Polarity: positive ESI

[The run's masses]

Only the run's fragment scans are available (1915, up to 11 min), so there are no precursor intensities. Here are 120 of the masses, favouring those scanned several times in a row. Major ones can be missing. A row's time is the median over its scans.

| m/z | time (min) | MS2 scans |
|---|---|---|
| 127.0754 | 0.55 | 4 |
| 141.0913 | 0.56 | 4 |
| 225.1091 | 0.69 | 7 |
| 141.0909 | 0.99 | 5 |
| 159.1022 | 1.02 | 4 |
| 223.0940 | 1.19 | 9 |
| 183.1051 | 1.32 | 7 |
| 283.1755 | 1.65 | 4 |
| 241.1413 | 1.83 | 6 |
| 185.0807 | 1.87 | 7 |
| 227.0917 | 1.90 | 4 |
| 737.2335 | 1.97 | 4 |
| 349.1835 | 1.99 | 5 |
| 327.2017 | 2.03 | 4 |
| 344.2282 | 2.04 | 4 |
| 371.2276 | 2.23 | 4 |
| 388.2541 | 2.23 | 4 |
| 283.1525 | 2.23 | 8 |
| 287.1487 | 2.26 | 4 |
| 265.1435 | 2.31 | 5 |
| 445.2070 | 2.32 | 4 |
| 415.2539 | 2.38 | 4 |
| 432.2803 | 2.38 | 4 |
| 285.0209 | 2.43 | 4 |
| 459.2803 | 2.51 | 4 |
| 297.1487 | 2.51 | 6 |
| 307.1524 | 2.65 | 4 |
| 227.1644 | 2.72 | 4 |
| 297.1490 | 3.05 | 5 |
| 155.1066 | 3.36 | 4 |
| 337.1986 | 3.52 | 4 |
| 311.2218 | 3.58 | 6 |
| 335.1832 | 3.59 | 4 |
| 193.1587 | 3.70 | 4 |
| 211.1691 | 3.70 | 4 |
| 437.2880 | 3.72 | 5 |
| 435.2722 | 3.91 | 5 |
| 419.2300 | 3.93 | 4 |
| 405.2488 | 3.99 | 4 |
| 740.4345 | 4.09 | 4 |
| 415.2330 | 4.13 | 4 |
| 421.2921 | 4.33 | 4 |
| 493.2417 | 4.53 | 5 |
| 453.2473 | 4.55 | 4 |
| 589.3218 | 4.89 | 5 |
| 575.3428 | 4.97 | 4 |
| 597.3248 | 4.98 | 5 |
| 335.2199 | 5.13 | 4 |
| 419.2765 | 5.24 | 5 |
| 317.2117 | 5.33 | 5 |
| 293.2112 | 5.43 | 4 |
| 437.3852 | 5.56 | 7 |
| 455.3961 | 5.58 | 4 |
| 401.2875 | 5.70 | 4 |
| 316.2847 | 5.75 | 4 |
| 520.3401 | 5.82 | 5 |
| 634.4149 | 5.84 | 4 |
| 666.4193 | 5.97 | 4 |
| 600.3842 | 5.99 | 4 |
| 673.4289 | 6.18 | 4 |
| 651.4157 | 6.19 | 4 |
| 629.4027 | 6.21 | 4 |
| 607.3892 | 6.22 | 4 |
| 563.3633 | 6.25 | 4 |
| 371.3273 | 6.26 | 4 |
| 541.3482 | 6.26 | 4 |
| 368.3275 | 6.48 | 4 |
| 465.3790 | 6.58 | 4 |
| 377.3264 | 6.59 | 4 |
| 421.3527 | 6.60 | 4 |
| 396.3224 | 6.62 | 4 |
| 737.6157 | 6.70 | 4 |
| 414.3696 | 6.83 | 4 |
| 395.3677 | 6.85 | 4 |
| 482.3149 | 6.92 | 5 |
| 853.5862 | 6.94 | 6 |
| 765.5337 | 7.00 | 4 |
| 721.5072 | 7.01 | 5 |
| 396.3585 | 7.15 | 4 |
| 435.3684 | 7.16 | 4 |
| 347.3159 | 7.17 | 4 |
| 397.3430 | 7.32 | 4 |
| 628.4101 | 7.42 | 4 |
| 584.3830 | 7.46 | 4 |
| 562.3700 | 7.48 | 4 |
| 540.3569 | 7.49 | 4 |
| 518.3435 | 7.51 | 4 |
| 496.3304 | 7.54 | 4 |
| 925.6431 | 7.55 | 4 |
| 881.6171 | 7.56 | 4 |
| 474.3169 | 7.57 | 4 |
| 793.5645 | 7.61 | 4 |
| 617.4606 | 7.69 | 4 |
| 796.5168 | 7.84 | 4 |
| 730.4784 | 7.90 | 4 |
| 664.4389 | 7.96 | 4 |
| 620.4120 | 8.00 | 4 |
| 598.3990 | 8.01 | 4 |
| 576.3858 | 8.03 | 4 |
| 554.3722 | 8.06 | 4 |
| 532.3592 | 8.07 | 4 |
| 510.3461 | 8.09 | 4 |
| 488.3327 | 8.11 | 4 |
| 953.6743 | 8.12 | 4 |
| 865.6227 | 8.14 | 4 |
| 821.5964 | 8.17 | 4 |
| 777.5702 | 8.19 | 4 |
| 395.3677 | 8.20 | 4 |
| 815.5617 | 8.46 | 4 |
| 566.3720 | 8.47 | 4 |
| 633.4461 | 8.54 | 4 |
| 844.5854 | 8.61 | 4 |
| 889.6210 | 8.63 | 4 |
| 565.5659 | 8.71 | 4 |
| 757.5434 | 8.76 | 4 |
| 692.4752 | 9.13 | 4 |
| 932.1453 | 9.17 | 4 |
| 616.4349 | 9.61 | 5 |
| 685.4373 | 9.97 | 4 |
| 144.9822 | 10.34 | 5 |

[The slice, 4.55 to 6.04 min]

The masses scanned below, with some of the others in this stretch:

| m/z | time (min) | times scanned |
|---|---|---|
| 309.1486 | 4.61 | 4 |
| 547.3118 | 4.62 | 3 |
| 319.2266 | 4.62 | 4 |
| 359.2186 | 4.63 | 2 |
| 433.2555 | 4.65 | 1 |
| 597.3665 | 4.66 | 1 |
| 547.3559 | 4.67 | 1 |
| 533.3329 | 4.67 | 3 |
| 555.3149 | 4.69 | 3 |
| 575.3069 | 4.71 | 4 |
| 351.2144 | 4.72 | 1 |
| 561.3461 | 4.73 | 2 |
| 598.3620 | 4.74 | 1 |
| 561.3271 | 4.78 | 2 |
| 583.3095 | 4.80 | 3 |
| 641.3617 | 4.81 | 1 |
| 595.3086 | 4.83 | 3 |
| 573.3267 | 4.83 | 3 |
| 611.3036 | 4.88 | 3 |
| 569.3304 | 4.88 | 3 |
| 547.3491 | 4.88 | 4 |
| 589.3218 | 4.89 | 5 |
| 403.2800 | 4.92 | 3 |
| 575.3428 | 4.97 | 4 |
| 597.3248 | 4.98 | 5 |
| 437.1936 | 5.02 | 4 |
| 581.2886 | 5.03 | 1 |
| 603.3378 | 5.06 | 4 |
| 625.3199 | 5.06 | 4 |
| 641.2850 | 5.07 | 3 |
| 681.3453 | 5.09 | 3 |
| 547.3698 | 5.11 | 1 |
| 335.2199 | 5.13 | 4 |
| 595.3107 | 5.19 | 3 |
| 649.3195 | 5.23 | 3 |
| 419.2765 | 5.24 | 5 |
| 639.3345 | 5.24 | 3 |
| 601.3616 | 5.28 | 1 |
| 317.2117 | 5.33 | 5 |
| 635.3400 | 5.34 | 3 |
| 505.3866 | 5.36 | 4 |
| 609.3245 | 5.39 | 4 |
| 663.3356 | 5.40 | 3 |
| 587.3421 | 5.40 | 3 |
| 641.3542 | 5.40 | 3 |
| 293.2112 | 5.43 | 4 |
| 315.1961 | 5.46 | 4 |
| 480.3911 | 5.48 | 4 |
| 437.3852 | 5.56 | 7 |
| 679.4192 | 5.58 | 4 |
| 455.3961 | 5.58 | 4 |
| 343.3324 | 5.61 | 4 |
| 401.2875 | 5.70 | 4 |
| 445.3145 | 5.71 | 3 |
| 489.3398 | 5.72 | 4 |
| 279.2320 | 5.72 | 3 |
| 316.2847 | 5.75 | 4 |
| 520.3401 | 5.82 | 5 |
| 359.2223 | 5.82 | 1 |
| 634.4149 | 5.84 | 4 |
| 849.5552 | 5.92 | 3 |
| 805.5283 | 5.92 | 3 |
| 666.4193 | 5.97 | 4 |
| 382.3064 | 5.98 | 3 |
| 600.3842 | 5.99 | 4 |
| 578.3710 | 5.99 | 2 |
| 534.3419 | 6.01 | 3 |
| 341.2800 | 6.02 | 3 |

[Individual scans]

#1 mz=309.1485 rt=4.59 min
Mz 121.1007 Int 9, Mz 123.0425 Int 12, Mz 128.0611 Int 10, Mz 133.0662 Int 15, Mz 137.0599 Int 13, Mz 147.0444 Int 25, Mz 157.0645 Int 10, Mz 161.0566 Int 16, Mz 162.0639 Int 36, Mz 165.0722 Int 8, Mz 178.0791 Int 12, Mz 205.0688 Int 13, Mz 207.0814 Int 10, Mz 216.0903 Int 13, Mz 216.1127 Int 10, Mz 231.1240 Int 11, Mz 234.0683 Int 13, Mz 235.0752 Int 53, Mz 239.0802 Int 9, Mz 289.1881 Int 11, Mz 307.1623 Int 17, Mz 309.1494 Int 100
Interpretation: Ion formula probably C20H21O3+.

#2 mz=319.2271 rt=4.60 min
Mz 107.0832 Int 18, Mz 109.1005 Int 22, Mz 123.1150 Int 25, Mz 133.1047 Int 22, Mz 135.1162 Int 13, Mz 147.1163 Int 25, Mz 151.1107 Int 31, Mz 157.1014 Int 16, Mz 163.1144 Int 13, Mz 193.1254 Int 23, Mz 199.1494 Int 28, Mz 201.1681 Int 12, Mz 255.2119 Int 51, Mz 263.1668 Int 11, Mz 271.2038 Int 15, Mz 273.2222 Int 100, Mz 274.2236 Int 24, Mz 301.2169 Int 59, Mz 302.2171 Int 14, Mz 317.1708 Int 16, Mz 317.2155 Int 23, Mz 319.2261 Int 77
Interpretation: Composition C20H31O3+; not identified further. A better scan would help confirm this.

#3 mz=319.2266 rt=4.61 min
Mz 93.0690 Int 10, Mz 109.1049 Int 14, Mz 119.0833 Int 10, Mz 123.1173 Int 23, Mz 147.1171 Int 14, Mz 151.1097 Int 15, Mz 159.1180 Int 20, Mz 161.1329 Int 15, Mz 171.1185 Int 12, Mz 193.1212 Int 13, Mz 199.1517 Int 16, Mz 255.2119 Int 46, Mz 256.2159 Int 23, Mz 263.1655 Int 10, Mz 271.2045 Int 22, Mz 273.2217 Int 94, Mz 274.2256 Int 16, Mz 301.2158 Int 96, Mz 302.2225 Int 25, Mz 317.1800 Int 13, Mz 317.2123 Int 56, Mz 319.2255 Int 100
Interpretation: Composition C20H31O3+; not identified further. A better scan would help confirm this.
Peak formulas, by exact mass: 319.2255 C20H31O3+ precursor; 302.2225 C20H30O2+•; 301.2158 C20H29O2+ (loss of H2O); 273.2217 C19H29O+ (loss of CH2O2); 271.2045 C19H27O+ (loss of CH4O2); 193.1212 C12H17O2+ (loss of C8H14O); 161.1329 C12H17+ (loss of C8H14O3); 147.1171 C11H15+ (loss of C9H16O3); 123.1173 C9H15+ (loss of C11H16O3); 93.0690 C7H9+

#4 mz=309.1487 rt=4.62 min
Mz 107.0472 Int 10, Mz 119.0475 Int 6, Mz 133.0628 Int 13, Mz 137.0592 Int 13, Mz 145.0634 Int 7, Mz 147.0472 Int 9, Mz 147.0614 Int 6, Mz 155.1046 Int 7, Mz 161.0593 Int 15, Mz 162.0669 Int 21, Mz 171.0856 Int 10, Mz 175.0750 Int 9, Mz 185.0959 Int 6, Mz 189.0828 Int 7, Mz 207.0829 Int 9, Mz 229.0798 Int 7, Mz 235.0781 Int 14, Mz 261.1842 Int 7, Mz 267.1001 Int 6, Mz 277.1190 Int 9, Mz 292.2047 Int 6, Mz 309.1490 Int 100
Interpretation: Ion formula probably C20H21O3+.

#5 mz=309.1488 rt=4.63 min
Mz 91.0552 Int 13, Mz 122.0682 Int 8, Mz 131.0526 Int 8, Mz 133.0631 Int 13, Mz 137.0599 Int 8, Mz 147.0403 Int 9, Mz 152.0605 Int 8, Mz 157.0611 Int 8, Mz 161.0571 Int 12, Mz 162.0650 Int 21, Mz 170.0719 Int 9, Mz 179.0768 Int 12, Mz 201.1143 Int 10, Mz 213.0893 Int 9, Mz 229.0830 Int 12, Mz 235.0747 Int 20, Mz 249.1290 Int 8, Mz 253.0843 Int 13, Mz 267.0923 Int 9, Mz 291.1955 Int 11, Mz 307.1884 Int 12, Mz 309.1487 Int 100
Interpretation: Ion formula probably C20H21O3+.

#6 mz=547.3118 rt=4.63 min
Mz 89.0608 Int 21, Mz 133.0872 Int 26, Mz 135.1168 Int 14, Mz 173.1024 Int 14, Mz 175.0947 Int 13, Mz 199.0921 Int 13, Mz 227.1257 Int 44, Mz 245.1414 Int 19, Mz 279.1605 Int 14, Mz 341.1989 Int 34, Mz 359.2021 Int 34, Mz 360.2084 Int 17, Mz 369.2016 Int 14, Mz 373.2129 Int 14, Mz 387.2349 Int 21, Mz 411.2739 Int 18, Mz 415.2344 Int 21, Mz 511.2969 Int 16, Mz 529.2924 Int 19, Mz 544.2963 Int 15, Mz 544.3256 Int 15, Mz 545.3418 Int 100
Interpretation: Small ions: 173.1024 C6H13N4O2+, 135.1168 C10H15+. Formula: undetermined. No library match.

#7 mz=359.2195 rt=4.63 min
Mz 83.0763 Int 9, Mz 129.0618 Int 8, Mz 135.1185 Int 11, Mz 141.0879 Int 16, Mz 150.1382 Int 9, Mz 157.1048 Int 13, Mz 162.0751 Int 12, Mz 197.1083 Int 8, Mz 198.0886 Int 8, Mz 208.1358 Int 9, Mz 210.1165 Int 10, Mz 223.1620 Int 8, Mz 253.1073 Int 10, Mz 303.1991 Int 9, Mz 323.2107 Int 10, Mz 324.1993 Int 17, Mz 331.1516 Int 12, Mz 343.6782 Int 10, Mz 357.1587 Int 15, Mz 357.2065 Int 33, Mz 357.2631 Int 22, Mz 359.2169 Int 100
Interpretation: Ion formula probably C20H32NaO4+.

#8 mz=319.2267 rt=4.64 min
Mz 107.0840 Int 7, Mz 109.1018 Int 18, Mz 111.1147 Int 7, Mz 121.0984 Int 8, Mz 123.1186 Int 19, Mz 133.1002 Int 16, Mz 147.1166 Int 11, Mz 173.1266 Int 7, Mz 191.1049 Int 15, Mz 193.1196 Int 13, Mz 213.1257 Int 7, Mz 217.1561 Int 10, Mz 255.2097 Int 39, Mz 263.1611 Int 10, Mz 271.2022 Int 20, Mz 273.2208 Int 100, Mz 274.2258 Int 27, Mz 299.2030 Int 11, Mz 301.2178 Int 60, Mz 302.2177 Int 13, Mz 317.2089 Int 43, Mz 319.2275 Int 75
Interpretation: Composition C20H31O3+; not identified further. A better scan would help confirm this.

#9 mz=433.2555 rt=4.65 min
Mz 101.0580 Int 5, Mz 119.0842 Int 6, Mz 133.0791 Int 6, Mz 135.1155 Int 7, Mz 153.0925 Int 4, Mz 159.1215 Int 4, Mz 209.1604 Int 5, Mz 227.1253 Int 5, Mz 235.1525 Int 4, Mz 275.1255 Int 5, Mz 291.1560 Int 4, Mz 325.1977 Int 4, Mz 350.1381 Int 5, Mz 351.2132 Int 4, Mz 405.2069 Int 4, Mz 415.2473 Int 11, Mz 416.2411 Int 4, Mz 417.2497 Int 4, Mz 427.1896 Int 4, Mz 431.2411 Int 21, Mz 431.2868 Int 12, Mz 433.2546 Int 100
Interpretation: Ion formula probably C23H38NaO6+.

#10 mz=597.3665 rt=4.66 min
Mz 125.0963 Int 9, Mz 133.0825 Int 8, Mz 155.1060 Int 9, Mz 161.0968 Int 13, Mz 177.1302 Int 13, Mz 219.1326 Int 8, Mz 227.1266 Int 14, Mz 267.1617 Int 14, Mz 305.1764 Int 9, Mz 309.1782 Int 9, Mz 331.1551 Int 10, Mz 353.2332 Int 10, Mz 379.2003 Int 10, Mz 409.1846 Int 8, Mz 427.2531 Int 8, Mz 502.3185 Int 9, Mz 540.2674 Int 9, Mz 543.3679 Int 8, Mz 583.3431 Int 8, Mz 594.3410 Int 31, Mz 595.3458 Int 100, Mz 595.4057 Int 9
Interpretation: Small ions: 125.0963 C8H13O+. Formula: undetermined. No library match.

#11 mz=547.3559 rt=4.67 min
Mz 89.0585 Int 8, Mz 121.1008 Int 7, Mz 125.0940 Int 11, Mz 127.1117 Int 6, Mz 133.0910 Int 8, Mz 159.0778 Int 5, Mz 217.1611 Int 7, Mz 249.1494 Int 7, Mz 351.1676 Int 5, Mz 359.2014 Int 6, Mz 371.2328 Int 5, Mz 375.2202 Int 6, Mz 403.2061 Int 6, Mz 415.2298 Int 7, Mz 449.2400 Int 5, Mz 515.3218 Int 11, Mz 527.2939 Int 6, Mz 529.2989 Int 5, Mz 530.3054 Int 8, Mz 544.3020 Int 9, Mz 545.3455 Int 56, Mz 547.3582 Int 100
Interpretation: Small ions: 127.1117 C8H15O+, 121.1008 C9H13+. Formula: undetermined. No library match.

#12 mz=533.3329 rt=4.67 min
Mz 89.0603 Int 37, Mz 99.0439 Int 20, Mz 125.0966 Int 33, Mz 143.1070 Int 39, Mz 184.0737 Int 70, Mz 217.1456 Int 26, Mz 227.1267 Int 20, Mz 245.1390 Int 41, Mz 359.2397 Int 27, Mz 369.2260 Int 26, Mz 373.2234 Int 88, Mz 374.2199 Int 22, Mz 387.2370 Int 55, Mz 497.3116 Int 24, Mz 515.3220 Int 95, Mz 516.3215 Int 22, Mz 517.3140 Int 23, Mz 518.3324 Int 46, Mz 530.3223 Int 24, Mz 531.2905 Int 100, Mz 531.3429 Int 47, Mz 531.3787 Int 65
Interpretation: Neutral losses: H2O to 515.3220, 2 H2O to 497.3116. Small ions: 143.1070 C8H15O2+, 125.0966 C8H13O+, 99.0439 C5H7O2+. Formula: undetermined. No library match.

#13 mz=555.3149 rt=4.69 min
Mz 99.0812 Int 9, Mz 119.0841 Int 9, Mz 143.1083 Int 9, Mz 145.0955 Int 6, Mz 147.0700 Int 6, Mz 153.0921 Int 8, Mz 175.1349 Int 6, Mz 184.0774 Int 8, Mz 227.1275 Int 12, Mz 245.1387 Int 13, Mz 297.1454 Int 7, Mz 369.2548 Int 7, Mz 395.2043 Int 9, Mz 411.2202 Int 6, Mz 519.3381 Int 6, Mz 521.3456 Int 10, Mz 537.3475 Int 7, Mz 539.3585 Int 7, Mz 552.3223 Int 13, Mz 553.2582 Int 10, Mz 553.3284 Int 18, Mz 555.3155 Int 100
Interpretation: Ion formula probably C27H48NaO10+. This ion alone may not settle the call.

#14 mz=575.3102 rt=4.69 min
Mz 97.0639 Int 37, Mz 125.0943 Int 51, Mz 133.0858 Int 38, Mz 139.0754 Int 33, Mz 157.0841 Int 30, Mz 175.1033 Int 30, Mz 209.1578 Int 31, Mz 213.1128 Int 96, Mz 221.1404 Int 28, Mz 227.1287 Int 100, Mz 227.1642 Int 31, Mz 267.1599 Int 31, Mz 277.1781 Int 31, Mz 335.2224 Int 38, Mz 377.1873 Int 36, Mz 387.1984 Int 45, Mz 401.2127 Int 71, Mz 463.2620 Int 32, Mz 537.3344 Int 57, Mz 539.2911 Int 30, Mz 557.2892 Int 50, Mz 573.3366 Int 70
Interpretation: Small ions: 139.0754 C8H11O2+, 133.0858 C6H13O3+. Commonly read as 133.0858 (polyethylene glycol unit), though other structures fit. Formula: undetermined. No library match.

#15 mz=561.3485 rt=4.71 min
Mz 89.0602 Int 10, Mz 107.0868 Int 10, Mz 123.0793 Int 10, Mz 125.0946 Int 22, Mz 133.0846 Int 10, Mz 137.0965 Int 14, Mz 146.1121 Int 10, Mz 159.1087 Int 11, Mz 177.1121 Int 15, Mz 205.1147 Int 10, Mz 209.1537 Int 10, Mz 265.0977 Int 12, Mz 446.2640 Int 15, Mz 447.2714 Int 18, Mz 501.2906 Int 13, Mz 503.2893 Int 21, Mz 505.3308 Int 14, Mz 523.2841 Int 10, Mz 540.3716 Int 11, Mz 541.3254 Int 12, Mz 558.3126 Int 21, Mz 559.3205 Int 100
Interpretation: Small ions: 137.0965 C9H13O+, 89.0602 C4H9O2+. Formula: undetermined. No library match.

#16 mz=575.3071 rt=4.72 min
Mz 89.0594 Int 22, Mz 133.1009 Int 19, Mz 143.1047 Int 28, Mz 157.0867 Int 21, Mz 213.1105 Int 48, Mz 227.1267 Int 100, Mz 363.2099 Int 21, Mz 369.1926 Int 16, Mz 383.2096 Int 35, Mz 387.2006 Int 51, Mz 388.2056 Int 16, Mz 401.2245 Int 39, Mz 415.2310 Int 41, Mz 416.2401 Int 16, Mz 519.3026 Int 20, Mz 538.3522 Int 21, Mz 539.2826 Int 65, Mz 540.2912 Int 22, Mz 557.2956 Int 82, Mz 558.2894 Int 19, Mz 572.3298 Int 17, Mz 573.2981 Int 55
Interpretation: Ion formula probably C28H47O12+. A better scan would help confirm this.

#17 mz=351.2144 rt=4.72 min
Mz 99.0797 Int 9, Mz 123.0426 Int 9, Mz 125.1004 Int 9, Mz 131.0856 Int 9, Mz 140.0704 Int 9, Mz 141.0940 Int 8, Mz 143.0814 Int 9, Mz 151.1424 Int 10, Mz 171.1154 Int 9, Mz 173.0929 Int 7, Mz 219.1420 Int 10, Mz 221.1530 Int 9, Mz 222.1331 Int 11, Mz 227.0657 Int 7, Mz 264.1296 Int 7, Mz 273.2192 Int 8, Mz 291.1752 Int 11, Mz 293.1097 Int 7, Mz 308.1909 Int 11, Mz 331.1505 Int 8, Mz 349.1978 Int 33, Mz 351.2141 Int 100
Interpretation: Ion formula probably C18H32NaO5+. This ion alone may not settle the call.

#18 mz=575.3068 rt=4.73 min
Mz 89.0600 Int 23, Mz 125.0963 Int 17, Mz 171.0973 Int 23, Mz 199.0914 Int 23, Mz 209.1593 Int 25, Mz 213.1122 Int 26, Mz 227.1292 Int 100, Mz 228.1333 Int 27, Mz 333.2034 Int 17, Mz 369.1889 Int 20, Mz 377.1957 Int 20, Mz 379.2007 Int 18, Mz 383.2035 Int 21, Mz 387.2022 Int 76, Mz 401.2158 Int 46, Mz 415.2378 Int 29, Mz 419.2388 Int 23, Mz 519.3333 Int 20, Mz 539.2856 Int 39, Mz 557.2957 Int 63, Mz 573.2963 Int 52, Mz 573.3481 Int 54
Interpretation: Ion formula probably C28H47O12+. A better scan would help confirm this.

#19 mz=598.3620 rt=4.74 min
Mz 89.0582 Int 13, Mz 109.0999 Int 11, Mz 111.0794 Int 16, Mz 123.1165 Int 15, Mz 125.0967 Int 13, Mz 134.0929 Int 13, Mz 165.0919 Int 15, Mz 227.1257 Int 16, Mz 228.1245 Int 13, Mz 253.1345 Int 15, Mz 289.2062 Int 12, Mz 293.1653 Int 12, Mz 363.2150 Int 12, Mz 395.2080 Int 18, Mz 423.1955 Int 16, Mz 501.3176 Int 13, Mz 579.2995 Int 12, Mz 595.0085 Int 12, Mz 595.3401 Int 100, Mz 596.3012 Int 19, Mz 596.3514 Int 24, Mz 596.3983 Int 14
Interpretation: Small ions: 123.1165 C9H15+. Formula: undetermined. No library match.

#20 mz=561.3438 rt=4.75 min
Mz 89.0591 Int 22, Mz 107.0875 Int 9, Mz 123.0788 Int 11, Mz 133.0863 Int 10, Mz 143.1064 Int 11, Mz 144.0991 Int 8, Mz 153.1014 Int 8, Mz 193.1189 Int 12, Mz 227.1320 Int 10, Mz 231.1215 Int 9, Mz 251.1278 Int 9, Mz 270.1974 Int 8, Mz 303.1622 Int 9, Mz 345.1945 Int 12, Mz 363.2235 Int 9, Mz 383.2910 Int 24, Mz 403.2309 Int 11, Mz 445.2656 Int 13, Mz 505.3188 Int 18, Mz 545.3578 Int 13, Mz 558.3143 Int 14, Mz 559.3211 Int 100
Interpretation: Small ions: 143.1064 C8H15O2+, 133.0863 C6H13O3+, 89.0591 C4H9O2+. Commonly read as 89.0591 (polyethylene glycol unit), though other structures fit. Formula: undetermined. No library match.

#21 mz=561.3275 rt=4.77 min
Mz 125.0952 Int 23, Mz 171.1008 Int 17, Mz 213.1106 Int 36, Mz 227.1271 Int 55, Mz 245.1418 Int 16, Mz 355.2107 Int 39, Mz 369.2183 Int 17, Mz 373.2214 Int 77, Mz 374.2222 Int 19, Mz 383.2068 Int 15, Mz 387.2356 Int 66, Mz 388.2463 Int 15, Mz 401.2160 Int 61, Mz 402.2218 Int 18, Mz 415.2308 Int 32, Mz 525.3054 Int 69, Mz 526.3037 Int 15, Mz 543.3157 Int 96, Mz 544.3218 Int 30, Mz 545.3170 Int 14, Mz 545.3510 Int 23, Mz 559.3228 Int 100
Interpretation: Composition C28H49O11+; not identified further.
Peak formulas, by exact mass: 543.3157 C28H47O10+ (loss of H2O); 525.3054 C28H45O9+ (loss of 2 H2O); 415.2308 C21H35O8+ (loss of C7H14O3); 401.2160 C20H33O8+ (loss of C8H16O3); 387.2356 C20H35O7+ (loss of C8H14O4); 383.2068 C20H31O7+ (loss of C8H18O4); 373.2214 C19H33O7+ (loss of C9H16O4); 355.2107 C19H31O6+; 227.1271 C12H19O4+; 171.1008 C9H15O3+; 125.0952 C8H13O+

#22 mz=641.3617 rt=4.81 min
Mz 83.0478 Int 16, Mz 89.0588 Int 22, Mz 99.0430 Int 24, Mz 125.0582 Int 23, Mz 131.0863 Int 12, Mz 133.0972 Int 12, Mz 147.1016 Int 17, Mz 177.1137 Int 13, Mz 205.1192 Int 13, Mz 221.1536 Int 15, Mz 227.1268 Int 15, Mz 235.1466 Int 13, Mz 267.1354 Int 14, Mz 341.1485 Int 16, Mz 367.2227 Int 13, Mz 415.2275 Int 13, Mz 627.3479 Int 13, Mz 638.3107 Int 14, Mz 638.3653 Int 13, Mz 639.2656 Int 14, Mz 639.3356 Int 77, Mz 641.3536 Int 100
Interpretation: Small ions: 147.1016 C7H15O3+, 133.0972 C5H13N2O2+. Formula: undetermined. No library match.

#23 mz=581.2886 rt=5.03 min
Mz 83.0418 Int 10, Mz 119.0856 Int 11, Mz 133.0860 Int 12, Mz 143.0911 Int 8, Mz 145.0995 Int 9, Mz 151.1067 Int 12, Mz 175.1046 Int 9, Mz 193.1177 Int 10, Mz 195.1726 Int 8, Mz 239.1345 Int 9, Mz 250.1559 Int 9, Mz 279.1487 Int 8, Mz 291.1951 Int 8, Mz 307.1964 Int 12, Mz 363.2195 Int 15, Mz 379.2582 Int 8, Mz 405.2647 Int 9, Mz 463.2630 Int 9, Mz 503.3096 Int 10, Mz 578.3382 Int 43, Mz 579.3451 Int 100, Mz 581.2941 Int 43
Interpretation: Small ions: 151.1067 C5H15N2O3+, 133.0860 C6H13O3+, 119.0856 C9H11+. Formula: undetermined. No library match.

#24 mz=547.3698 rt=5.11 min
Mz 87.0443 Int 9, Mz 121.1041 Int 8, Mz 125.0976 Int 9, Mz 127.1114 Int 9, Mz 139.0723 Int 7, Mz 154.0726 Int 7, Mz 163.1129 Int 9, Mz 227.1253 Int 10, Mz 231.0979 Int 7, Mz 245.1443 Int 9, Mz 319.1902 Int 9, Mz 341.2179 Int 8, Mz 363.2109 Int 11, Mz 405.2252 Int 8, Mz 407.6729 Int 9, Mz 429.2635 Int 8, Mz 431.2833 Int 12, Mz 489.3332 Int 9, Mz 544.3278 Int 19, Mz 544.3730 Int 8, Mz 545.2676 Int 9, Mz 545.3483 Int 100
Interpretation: Small ions: 127.1114 C8H15O+, 87.0443 C4H7O2+. Formula: undetermined. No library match.

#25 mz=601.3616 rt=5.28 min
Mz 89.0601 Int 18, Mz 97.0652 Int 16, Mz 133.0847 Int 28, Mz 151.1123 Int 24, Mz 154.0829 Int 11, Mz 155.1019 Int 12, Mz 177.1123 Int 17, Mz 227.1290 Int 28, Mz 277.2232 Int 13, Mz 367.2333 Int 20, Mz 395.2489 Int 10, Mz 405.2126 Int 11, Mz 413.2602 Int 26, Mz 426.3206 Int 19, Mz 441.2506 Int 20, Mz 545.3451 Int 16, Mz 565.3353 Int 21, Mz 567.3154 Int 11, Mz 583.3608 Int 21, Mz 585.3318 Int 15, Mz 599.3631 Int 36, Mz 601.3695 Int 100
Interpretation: Small ions: 97.0652 C6H9O+, 89.0601 C4H9O2+. Commonly read as 89.0601 (polyethylene glycol unit), though other structures fit. Formula: undetermined. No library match.

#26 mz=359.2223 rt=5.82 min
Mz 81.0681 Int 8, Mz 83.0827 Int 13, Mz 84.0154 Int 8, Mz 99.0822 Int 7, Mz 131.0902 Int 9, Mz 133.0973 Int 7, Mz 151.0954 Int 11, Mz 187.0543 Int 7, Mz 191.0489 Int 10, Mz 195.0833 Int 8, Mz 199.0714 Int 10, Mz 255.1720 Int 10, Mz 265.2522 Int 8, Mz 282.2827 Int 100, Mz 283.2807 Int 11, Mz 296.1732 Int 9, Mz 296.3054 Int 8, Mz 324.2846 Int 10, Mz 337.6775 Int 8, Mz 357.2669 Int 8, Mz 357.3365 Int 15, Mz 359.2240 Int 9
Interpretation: Ion formula probably C22H31O4+. Much of the strong signal is not assigned to this ion.

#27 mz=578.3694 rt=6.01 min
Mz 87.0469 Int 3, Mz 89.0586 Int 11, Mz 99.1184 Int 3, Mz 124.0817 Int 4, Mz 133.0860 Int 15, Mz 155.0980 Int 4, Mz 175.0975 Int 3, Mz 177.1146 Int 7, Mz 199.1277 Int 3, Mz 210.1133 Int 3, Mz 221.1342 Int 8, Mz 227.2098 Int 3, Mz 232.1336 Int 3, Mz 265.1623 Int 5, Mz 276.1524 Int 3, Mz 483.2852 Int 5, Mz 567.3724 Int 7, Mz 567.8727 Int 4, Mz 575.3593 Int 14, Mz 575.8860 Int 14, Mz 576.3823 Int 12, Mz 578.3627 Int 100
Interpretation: Small ions: 133.0860 C6H13O3+. Commonly read as 133.0860 (polyethylene glycol unit), though other structures fit. Formula: undetermined. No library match.

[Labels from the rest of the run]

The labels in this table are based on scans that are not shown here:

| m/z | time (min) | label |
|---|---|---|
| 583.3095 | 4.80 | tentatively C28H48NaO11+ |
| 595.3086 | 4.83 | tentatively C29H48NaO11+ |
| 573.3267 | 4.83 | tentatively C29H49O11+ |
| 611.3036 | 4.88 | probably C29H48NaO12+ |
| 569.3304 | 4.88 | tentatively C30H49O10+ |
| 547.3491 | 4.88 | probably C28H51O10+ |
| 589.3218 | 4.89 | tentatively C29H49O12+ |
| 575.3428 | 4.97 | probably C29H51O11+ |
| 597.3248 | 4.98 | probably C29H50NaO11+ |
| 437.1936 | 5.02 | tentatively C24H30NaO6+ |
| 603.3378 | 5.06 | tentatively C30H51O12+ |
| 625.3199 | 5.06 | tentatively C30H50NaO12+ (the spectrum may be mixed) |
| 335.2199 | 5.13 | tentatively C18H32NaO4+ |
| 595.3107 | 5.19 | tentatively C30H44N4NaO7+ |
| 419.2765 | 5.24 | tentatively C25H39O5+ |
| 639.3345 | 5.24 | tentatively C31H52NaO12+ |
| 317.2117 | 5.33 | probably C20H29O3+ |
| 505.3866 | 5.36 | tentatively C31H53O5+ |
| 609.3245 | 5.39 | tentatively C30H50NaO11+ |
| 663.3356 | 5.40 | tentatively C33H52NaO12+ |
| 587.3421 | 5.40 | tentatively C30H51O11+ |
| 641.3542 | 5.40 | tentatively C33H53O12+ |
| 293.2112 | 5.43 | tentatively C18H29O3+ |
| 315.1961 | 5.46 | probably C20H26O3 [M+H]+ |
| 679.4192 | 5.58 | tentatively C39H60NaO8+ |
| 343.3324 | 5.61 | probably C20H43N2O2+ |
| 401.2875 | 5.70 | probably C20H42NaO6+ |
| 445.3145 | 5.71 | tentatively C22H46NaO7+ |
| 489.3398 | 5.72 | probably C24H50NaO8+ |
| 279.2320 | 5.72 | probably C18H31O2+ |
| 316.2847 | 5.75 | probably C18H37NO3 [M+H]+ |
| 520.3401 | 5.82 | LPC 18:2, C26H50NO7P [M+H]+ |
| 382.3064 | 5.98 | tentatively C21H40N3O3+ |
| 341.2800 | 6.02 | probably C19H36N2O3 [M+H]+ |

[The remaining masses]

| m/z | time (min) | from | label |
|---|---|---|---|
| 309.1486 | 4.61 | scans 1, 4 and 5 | tentatively C20H21O3+ |
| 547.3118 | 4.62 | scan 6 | no label |
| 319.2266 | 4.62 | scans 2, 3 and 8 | probably C20H31O3+ |
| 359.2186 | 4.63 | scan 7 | tentatively C20H32NaO4+ |
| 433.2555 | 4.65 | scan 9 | tentatively C23H38NaO6+ |
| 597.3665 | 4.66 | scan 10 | no label |
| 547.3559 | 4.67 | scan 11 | no label |
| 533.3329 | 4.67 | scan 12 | no label |
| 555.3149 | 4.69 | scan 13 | tentatively C27H48NaO10+ |
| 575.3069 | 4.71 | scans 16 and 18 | tentatively C28H47O12+ |
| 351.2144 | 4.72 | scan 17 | tentatively C18H32NaO5+ |
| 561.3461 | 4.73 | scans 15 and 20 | no label |
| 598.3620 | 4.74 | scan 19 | no label |
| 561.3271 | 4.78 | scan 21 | C28H49O11+ |
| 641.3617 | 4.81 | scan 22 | no label |
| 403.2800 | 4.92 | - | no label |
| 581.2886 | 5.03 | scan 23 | no label |
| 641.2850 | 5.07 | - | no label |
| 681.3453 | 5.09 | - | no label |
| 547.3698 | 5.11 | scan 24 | no label |
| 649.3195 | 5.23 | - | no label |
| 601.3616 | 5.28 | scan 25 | no label |
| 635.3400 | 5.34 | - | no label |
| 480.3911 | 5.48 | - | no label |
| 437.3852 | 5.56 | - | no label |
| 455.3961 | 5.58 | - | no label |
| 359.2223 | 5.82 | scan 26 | tentatively C22H31O4+ (the spectrum may be mixed) |
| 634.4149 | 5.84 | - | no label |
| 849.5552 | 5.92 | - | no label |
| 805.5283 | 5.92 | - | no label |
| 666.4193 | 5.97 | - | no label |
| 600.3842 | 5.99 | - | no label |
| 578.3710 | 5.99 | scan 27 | no label |
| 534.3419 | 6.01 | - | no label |